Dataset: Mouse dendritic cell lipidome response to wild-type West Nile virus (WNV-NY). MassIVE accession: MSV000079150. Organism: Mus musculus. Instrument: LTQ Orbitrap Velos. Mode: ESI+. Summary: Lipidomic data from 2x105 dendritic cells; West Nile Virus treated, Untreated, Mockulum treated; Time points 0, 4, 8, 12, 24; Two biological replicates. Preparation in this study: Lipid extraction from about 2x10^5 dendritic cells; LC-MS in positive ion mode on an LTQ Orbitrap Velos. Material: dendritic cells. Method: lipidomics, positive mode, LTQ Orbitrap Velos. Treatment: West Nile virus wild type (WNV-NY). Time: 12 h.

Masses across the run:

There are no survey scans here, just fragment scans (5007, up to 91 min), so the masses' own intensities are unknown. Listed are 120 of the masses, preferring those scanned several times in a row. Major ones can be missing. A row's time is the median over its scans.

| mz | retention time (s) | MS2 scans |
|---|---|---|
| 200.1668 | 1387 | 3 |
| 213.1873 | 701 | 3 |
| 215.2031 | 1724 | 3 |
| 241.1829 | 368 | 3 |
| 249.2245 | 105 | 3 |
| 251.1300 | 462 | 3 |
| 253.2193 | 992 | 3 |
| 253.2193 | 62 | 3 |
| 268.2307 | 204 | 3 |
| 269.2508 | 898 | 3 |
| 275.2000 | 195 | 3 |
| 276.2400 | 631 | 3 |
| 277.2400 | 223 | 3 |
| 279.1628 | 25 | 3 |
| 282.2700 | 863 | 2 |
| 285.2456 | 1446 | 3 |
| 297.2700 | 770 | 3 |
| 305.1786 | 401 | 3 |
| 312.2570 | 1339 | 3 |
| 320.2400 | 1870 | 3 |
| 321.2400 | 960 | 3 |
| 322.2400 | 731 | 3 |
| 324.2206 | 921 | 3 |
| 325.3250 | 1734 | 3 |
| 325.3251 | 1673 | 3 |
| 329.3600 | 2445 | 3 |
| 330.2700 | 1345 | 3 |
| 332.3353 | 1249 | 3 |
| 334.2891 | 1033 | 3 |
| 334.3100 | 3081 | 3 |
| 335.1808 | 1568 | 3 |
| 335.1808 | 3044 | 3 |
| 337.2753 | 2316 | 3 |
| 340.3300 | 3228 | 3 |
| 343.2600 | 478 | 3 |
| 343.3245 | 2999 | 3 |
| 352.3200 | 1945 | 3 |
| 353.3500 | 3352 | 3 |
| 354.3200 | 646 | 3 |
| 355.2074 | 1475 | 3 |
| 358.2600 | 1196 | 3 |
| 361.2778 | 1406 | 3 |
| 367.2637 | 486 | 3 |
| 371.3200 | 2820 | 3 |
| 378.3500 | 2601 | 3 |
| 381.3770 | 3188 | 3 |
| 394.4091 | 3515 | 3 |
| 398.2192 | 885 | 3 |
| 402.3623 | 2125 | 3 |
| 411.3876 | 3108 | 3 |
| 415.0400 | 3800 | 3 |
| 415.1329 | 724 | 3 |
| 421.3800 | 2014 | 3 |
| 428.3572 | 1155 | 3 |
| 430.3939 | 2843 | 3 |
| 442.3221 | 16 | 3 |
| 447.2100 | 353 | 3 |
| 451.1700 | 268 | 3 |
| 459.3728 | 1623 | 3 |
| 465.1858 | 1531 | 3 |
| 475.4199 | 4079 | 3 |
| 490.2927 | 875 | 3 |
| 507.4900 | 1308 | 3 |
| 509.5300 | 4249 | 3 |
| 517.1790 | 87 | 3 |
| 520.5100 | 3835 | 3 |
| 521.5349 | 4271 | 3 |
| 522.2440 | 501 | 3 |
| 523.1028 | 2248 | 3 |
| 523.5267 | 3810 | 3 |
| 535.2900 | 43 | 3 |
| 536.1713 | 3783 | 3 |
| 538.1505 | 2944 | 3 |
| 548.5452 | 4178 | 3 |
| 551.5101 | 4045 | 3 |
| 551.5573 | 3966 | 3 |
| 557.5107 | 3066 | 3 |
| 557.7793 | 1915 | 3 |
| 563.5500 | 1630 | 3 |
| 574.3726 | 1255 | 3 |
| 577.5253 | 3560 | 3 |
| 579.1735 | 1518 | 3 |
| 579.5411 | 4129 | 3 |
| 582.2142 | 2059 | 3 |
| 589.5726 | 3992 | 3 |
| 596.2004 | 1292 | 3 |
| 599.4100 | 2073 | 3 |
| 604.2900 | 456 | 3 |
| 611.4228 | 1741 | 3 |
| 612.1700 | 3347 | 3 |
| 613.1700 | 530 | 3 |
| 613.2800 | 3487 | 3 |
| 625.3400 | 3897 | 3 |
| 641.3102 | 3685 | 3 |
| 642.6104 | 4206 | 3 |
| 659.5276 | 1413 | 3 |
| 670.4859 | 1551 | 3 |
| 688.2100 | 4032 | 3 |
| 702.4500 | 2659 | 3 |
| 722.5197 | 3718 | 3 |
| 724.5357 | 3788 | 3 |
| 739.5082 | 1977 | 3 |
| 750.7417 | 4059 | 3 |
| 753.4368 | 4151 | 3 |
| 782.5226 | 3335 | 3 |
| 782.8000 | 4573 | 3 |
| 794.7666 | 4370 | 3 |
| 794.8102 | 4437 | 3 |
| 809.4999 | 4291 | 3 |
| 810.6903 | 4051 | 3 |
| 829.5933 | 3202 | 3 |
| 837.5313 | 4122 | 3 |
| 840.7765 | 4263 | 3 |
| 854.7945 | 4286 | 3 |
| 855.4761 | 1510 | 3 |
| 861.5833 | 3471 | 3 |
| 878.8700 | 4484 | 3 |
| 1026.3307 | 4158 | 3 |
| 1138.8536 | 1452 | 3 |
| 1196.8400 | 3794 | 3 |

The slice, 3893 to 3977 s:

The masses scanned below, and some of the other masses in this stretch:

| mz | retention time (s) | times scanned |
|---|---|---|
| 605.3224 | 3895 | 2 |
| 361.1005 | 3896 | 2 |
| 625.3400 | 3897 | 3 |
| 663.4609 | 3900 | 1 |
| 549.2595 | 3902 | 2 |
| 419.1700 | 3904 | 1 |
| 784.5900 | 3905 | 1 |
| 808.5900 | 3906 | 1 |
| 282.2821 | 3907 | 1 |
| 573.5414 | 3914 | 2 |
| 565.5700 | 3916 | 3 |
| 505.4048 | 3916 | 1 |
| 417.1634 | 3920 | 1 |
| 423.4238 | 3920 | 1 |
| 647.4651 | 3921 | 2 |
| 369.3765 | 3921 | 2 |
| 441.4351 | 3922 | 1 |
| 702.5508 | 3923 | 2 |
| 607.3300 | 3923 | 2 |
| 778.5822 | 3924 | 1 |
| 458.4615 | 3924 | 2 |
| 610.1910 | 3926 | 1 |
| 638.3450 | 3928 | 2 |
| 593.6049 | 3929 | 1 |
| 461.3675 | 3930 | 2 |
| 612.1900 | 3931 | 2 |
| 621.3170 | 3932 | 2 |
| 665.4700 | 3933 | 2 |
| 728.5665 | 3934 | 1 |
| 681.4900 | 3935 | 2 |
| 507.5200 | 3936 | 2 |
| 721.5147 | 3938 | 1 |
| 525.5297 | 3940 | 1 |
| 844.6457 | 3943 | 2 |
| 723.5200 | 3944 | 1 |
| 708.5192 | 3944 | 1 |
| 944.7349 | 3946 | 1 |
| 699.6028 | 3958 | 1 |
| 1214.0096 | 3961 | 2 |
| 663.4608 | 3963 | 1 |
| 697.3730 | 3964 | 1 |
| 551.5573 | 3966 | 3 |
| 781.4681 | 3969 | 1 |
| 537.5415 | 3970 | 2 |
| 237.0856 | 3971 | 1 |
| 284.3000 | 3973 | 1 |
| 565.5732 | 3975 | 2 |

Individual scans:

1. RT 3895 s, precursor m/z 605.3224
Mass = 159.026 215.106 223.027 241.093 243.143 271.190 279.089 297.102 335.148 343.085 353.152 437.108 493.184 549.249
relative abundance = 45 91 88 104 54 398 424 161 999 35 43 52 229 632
Composition C33H51O6P2+; not identified further. This scan alone may not settle the call.

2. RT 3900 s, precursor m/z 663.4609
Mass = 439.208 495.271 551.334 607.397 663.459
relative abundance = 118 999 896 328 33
[M+H]+ of C42H63O4P, probably Tris(2,4-di-tert-butylphenyl)phosphate, CC(C)(C)c1ccc(OP(=O)(Oc2ccc(C(C)(C)C)cc2C(C)(C)C)Oc2ccc(C(C)(C)C)cc2C(C)(C)C)c(C(C)(C)C)c1.
Chance of each structure for C42H63O4P [M+H]+:
0.80 Tris(2,4-di-tert-butylphenyl)phosphate, CC(C)(C)c1ccc(OP(=O)(Oc2ccc(C(C)(C)C)cc2C(C)(C)C)Oc2ccc(C(C)(C)C)cc2C(C)(C)C)c(C(C)(C)C)c1
0.04 tris(3,5-ditert-butylphenyl) phosphate, CC(C)(C)c1cc(OP(=O)(Oc2cc(C(C)(C)C)cc(C(C)(C)C)c2)Oc2cc(C(C)(C)C)cc(C(C)(C)C)c2)cc(C(C)(C)C)c1
0.16 other
Peak formulas, by exact mass:
m/z 663.459 C42H64O4P+ (precursor)
m/z 607.397 C38H56O4P+ (C4H8 lost)
m/z 551.334 C34H48O4P+
m/z 495.271 C30H40O4P+
m/z 439.208 C26H32O4P+

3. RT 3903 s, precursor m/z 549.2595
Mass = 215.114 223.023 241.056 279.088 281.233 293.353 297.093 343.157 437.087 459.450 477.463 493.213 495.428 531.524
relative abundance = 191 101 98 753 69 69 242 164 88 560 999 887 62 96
Best ion formula, uncertain: C29H43O6P2+. This scan alone may not settle the call. Much of the strong signal is not assigned to this ion.

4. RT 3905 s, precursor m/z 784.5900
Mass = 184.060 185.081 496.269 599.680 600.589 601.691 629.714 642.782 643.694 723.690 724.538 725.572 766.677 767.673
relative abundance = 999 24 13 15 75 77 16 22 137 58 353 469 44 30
Tentatively the lipid PC 34:0 (C42H84NO8P, [M+Na]+). This ion alone may not settle the call.
Peak formulas, by exact mass:
m/z 724.538 C39H76NNaO7P+ (C3H8O lost)
m/z 184.060 C6H11NNaO4+

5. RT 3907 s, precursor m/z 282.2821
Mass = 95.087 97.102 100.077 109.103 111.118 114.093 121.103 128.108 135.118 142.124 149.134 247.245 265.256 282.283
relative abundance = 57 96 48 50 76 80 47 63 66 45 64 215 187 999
Tentatively the lipid FA 18:1 amide (C18H35NO, [M+H]+).
Peak formulas, by exact mass:
m/z 282.283 C18H36NO+ (precursor)
m/z 265.256 C18H33O+ (NH3 lost)
m/z 247.245 C18H31+ (H2O + NH3 lost)
m/z 149.134 C11H17+
m/z 142.124 C8H16NO+
m/z 135.118 C10H15+
m/z 128.108 C7H14NO+
m/z 121.103 C9H13+
m/z 114.093 C6H12NO+
m/z 111.118 C8H15+
m/z 109.103 C8H13+
m/z 100.077 C5H10NO+
m/z 97.102 C7H13+
m/z 95.087 C7H11+

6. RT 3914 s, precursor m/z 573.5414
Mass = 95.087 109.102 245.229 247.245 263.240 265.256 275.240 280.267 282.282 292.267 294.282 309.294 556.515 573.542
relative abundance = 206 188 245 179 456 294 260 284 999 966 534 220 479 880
Ion C37H69N2O2+, likely [M+H]+ of C37H68N2O2; structure open.
Chance of each structure for C37H68N2O2 [M+H]+:
0.21 CCCCCC=CCC=CCCCCCCCC(=O)NCNC(=O)CCCCCCCC=CCCCCCCCC (in silico)
0.79 other
Peak formulas, by exact mass:
m/z 573.542 C37H69N2O2+ (precursor)
m/z 556.515 C37H66NO2+ (NH3 lost)
m/z 309.294 C19H37N2O+
m/z 294.282 C19H36NO+
m/z 292.267 C19H34NO+
m/z 282.282 C18H36NO+
m/z 280.267 C18H34NO+
m/z 275.240 C19H31O+
m/z 265.256 C18H33O+
m/z 263.240 C18H31O+
m/z 247.245 C18H31+
m/z 245.229 C18H29+
m/z 109.102 C8H13+
m/z 95.087 C7H11+

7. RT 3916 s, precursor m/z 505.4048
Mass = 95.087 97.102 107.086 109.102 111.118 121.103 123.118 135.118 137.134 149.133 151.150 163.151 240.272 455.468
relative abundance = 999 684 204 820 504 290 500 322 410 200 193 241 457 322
Candidate ion formulas, none certain: C30H53N2O4+, score 0.21. By mass alone: 163.151 C12H19+, 111.118 C8H15+, 97.102 C7H13+.

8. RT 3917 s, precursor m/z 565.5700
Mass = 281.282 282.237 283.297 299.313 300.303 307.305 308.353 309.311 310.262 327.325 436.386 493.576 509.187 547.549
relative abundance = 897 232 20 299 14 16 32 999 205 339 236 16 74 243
Composition C36H73N2O2+; not identified further. This scan alone may not settle the call. Much of the strong signal is not assigned to this ion.

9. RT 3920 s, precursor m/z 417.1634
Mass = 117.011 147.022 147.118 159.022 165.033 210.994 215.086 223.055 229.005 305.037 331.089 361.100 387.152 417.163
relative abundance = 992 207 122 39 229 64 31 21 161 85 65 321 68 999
[M+H]+ of C19H30O6P2; a weak lead is CC(C)(C)c1ccc(OP2OCC3(COP(O)OC3)CO2)c(C(C)(C)C)c1 or something close to it.
Chance of each structure for C19H30O6P2 [M+H]+:
0.35 CC(C)(C)c1ccc(OP2OCC3(COP(O)OC3)CO2)c(C(C)(C)C)c1
0.03 CC(C)(C)c1cccc(C(C)(C)C)c1OP1OCC2(COP(O)OC2)CO1 (in silico)
0.62 other
Peak formulas, by exact mass:
m/z 417.163 C19H31O6P2+ (precursor)
m/z 387.152 C18H29O5P2+ (CH2O lost)
m/z 361.100 C15H23O6P2+ (C4H8 lost)
m/z 331.089 C14H21O5P2+ (C5H10O lost)
m/z 305.037 C11H15O6P2+
m/z 210.994 C5H9O5P2+
m/z 147.118 C11H15+
m/z 147.022 C5H8O3P+

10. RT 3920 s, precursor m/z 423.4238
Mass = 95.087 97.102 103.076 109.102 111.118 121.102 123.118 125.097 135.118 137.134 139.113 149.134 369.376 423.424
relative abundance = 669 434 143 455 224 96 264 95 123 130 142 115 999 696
Candidate ion formulas, none certain: C28H55O2+, score 0.53. The first would be C28H54O2 as [M+H]+. Assuming C28H55O2+: fragments: 369.376 C24H49O2+, 149.134 C11H17+, 139.113 C9H15O+, 137.134 C10H17+, 135.118 C10H15+, 125.097 C8H13O+, 123.118 C9H15+, 121.102 C9H13+, 111.118 C8H15+, 109.102 C8H13+, 103.076 C5H11O2+, 97.102 C7H13+, 95.087 C7H11+.

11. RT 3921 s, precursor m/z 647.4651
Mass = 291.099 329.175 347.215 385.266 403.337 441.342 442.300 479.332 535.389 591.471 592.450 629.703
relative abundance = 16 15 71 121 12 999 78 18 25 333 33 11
Composition C42H64O3P+; not identified further. This scan alone may not settle the call.

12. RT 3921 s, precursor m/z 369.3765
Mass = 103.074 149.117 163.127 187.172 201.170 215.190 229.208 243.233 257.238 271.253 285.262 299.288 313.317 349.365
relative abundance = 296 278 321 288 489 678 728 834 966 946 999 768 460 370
Best ion formula, uncertain: C24H49O2+. This scan alone may not settle the call. Much of the strong signal is not assigned to this ion.

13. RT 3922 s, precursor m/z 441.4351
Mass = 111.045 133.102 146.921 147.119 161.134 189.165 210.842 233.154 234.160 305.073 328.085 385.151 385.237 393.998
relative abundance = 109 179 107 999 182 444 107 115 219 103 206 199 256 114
Candidate ion formulas, none certain: C28H57O3+, score 0.19.

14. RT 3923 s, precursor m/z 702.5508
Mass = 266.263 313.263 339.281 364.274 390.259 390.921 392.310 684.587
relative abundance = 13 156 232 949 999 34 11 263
Composition C39H77NO7P+; not identified further. This scan alone may not settle the call.

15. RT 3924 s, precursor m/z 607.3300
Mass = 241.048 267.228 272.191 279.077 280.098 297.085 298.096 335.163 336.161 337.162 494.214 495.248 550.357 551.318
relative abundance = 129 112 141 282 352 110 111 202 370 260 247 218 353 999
Best ion formula, uncertain: C33H51O6P2+. What was isolated is the M+2 isotope of that ion.

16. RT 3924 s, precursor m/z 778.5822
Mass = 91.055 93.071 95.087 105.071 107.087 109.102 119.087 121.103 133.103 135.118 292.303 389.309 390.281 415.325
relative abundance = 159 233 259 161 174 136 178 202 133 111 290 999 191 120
Composition C45H81NO7P+; not identified further.
Peak formulas, by exact mass:
m/z 415.325 C27H43O3+
m/z 389.309 C25H41O3+
m/z 292.303 C20H38N+
m/z 135.118 C10H15+
m/z 133.103 C10H13+
m/z 121.103 C9H13+
m/z 119.087 C9H11+
m/z 109.102 C8H13+
m/z 107.087 C8H11+
m/z 105.071 C8H9+
m/z 95.087 C7H11+
m/z 93.071 C7H9+
m/z 91.055 C7H7+

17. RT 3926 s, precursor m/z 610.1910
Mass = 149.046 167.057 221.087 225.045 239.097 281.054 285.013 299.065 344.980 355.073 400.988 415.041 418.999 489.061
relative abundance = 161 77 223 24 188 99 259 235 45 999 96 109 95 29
Reads as siloxane background ion.

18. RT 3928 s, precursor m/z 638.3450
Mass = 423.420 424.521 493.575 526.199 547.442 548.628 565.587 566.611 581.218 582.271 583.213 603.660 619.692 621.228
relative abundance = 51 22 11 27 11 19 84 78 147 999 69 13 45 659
Best ion formula, uncertain: C33H54NO7P2+. This ion alone may not settle the call.

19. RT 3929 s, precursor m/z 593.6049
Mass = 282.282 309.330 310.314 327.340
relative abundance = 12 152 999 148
[M+H]+ of C38H76N2O2; probably CCCCCCCCCCCCCCCCCC(=O)NCCNC(=O)CCCCCCCCCCCCCCCCC or a near isomer. Class: Fatty Acyls.
Peak formulas, by exact mass:
m/z 327.340 C20H43N2O+
m/z 310.314 C20H40NO+
m/z 309.330 C20H41N2+

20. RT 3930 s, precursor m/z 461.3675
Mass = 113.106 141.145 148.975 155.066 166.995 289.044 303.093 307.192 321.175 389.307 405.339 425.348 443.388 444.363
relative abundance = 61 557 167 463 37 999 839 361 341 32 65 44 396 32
Best ion formula, uncertain: C29H49O4+. This scan alone may not settle the call. Much of the strong signal is not assigned to this ion.

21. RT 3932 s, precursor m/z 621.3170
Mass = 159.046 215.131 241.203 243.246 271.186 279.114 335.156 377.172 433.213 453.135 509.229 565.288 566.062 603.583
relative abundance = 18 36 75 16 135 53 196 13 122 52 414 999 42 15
Ion C33H51O7P2+, likely [M+H]+ of C33H50O7P2; structure open. This scan alone may not settle the call.
Chance of each structure for C33H50O7P2 [M+H]+:
0.29 CC(C)(C)c1ccc(OP2OCC3(CO2)COP(=O)(Oc2ccc(C(C)(C)C)cc2C(C)(C)C)OC3)c(C(C)(C)C)c1
0.03 CC(C)(C)c1ccc(OP2(=O)OCC3(CO2)COP(=O)(c2ccc(C(C)(C)C)cc2C(C)(C)C)OC3)c(C(C)(C)C)c1 (in silico)
0.68 other
Peak formulas, by exact mass:
m/z 565.288 C30H47O6P2+ (C3H4O lost)
m/z 509.229 C26H39O6P2+
m/z 433.213 C24H35O3P2+
m/z 279.114 C8H25O6P2+

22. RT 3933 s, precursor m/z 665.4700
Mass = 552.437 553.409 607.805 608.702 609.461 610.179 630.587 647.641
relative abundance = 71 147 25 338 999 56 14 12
Best ion formula, uncertain: C42H64O4P+. What was isolated is the M+2 isotope of that ion.

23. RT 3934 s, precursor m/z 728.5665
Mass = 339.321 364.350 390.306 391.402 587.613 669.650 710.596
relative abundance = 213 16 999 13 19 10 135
Tentatively the lipid PE 36:1 (C41H80NO8P, [M+H-H2O]+). This scan alone may not settle the call.
Peak formulas, by exact mass:
m/z 390.306 C24H40NO3+

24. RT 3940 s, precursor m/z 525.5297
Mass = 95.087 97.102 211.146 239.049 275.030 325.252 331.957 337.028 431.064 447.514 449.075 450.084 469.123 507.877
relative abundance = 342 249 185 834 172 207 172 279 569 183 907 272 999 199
Reads as inorganic or metal-containing ion. This scan alone may not settle the call.

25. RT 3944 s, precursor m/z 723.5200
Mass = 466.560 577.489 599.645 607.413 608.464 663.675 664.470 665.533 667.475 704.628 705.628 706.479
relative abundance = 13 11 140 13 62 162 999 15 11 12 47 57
Candidate ion formulas, none certain: C38H76O10P+, score 0.11.

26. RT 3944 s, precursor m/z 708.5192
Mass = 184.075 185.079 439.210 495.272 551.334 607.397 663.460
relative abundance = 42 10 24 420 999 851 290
Candidate ion formulas, none certain: C37H75NO9P+, score 0.21. Mass differences fit C2H7N to 663.460.

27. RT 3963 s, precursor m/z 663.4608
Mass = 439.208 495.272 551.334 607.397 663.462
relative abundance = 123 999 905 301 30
[M+H]+ of C42H63O4P, probably Tris(2,4-di-tert-butylphenyl)phosphate, CC(C)(C)c1ccc(OP(=O)(Oc2ccc(C(C)(C)C)cc2C(C)(C)C)Oc2ccc(C(C)(C)C)cc2C(C)(C)C)c(C(C)(C)C)c1.
Chance of each structure for C42H63O4P [M+H]+:
0.80 Tris(2,4-di-tert-butylphenyl)phosphate, CC(C)(C)c1ccc(OP(=O)(Oc2ccc(C(C)(C)C)cc2C(C)(C)C)Oc2ccc(C(C)(C)C)cc2C(C)(C)C)c(C(C)(C)C)c1
0.04 tris(3,5-ditert-butylphenyl) phosphate, CC(C)(C)c1cc(OP(=O)(Oc2cc(C(C)(C)C)cc(C(C)(C)C)c2)Oc2cc(C(C)(C)C)cc(C(C)(C)C)c2)cc(C(C)(C)C)c1
0.16 other
Peak formulas, by exact mass:
m/z 663.462 C42H64O4P+ (precursor)
m/z 607.397 C38H56O4P+ (C4H8 lost)
m/z 551.334 C34H48O4P+
m/z 495.272 C30H40O4P+
m/z 439.208 C26H32O4P+

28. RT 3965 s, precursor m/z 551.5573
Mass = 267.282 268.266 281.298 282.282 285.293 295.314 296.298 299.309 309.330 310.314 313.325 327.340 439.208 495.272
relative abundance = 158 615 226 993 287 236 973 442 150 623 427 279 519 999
Best ion formula, uncertain: C35H71N2O2+.
Chance of each structure for C35H70N2O2 [M+H]+:
0.10 N-[2-(hexadecanoylamino)ethyl]heptadecanamide, CCCCCCCCCCCCCCCCC(=O)NCCNC(=O)CCCCCCCCCCCCCCC
0.04 N-[(hexadecanoylamino)methyl]octadecanamide, CCCCCCCCCCCCCCCCCC(=O)NCNC(=O)CCCCCCCCCCCCCCC
0.86 other
Peak formulas, by exact mass:
m/z 327.340 C20H43N2O+
m/z 313.325 C19H41N2O+
m/z 310.314 C20H40NO+
m/z 309.330 C20H41N2+
m/z 299.309 C18H39N2O+
m/z 296.298 C19H38NO+
m/z 295.314 C19H39N2+
m/z 285.293 C17H37N2O+
m/z 282.282 C18H36NO+
m/z 281.298 C18H37N2+
m/z 268.266 C17H34NO+
m/z 267.282 C17H35N2+

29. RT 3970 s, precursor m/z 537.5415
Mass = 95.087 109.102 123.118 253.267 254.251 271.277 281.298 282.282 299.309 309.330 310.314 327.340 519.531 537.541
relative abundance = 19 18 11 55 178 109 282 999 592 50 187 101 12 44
Ion C34H69N2O2+, likely [M+H]+ of C34H68N2O2; structure open.
Peak formulas, by exact mass:
m/z 537.541 C34H69N2O2+ (precursor)
m/z 327.340 C20H43N2O+
m/z 310.314 C20H40NO+
m/z 309.330 C20H41N2+
m/z 299.309 C18H39N2O+
m/z 282.282 C18H36NO+
m/z 281.298 C18H37N2+
m/z 271.277 C16H35N2O+
m/z 254.251 C16H32NO+
m/z 253.267 C16H33N2+

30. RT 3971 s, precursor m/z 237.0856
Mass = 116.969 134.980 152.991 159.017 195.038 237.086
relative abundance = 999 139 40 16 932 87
Likely calcium adduct ion: CaC8H21O3S+.

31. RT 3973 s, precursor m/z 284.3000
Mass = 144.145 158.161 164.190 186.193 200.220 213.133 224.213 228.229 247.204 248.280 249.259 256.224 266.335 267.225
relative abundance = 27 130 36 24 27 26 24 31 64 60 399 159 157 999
Best ion formula, uncertain: C18H38NO+. May be an in-source fragment. Much of the strong signal is not assigned to this ion.

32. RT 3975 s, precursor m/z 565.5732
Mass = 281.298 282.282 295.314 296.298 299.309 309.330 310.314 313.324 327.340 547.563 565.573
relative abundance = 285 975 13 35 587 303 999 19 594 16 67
[M+H]+ of C36H72N2O2; probably N-[2-(hexadecanoylamino)ethyl]octadecanamide, CCCCCCCCCCCCCCCCCC(=O)NCCNC(=O)CCCCCCCCCCCCCCC or a near isomer.
Peak formulas, by exact mass:
m/z 565.573 C36H73N2O2+ (precursor)
m/z 327.340 C20H43N2O+
m/z 310.314 C20H40NO+
m/z 309.330 C20H41N2+
m/z 299.309 C18H39N2O+
m/z 282.282 C18H36NO+
m/z 281.298 C18H37N2+

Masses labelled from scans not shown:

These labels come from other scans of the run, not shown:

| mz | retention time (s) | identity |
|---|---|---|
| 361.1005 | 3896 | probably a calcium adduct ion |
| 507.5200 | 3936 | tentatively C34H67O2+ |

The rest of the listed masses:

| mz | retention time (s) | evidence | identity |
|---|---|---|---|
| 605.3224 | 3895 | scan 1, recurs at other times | probably C33H51O6P2+ (perhaps background, or a peak's tail) |
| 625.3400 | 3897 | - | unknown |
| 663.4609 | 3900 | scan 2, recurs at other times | likely Tris(2,4-di-tert-butylphenyl)phosphate, C42H63O4P [M+H]+, usually a lab contaminant (perhaps background, or a peak's tail) |
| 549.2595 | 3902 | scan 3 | tentatively C29H43O6P2+ (the spectrum may be mixed) |
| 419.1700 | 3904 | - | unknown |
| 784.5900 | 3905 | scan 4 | tentatively PC 34:0, C42H84NO8P [M+Na]+ |
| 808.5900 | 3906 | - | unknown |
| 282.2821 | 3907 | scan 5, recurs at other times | tentatively FA 18:1 amide, C18H35NO [M+H]+, usually a lab contaminant (perhaps background, or a peak's tail) |
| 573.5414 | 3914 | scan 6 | probably C37H68N2O2 [M+H]+ |
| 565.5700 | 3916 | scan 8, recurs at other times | probably C36H73N2O2+ (the spectrum may be mixed) (perhaps background, or a peak's tail) |
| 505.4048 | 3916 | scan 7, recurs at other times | unknown (perhaps background, or a peak's tail) |
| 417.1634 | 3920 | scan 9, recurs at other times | tentatively CC(C)(C)c1ccc(OP2OCC3(COP(O)OC3)CO2)c(C(C)(C)C)c1 or an isomer, C19H30O6P2 [M+H]+, usually a lab contaminant (perhaps background, or a peak's tail) |
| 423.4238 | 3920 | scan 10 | unknown |
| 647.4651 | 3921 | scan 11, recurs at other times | probably C42H64O3P+ (perhaps background, or a peak's tail) |
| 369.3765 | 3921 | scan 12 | tentatively C24H49O2+ (the spectrum may be mixed) |
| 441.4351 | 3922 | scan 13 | unknown |
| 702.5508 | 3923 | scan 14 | probably C39H77NO7P+ |
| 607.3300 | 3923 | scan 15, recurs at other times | perhaps an isotope peak of C33H51O6P2+ (perhaps background, or a peak's tail) |
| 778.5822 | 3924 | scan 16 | C45H81NO7P+ |
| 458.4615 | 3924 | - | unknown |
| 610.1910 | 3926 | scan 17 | probably a siloxane background ion |
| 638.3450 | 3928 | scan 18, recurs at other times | tentatively C33H54NO7P2+ (perhaps background, or a peak's tail) |
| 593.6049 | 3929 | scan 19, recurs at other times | likely CCCCCCCCCCCCCCCCCC(=O)NCCNC(=O)CCCCCCCCCCCCCCCCC or an isomer, C38H76N2O2 [M+H]+, usually a lab contaminant (perhaps background, or a peak's tail) |
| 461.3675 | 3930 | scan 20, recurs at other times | tentatively C29H49O4+ (the spectrum may be mixed) (perhaps background, or a peak's tail) |
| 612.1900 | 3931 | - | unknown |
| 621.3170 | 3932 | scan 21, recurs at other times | probably C33H50O7P2 [M+H]+ (perhaps background, or a peak's tail) |
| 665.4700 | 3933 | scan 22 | perhaps an isotope peak of C42H64O4P+ |
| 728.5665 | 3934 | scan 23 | tentatively PE 36:1, C41H80NO8P [M+H-H2O]+ |
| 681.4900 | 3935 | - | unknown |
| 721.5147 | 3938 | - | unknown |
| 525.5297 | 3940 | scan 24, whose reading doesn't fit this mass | unknown |
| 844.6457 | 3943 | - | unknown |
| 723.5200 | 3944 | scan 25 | unknown |
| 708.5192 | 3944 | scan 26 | unknown |
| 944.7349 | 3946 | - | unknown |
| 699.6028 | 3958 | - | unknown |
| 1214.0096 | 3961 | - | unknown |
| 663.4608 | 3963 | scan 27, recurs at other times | likely Tris(2,4-di-tert-butylphenyl)phosphate, C42H63O4P [M+H]+, usually a lab contaminant (perhaps background, or a peak's tail) |
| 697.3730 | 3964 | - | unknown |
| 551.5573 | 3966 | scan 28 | tentatively C35H71N2O2+ |
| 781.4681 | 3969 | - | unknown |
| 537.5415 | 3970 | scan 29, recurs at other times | probably C34H68N2O2 [M+H]+ (perhaps background, or a peak's tail) |
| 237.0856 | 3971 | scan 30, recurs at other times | probably a calcium adduct ion (perhaps background, or a peak's tail) |
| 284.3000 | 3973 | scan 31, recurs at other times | tentatively C18H38NO+ (the spectrum may be mixed) (perhaps background, or a peak's tail) |
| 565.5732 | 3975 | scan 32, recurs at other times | likely N-[2-(hexadecanoylamino)ethyl]octadecanamide or an isomer, C36H72N2O2 [M+H]+, usually a lab contaminant (perhaps background, or a peak's tail) |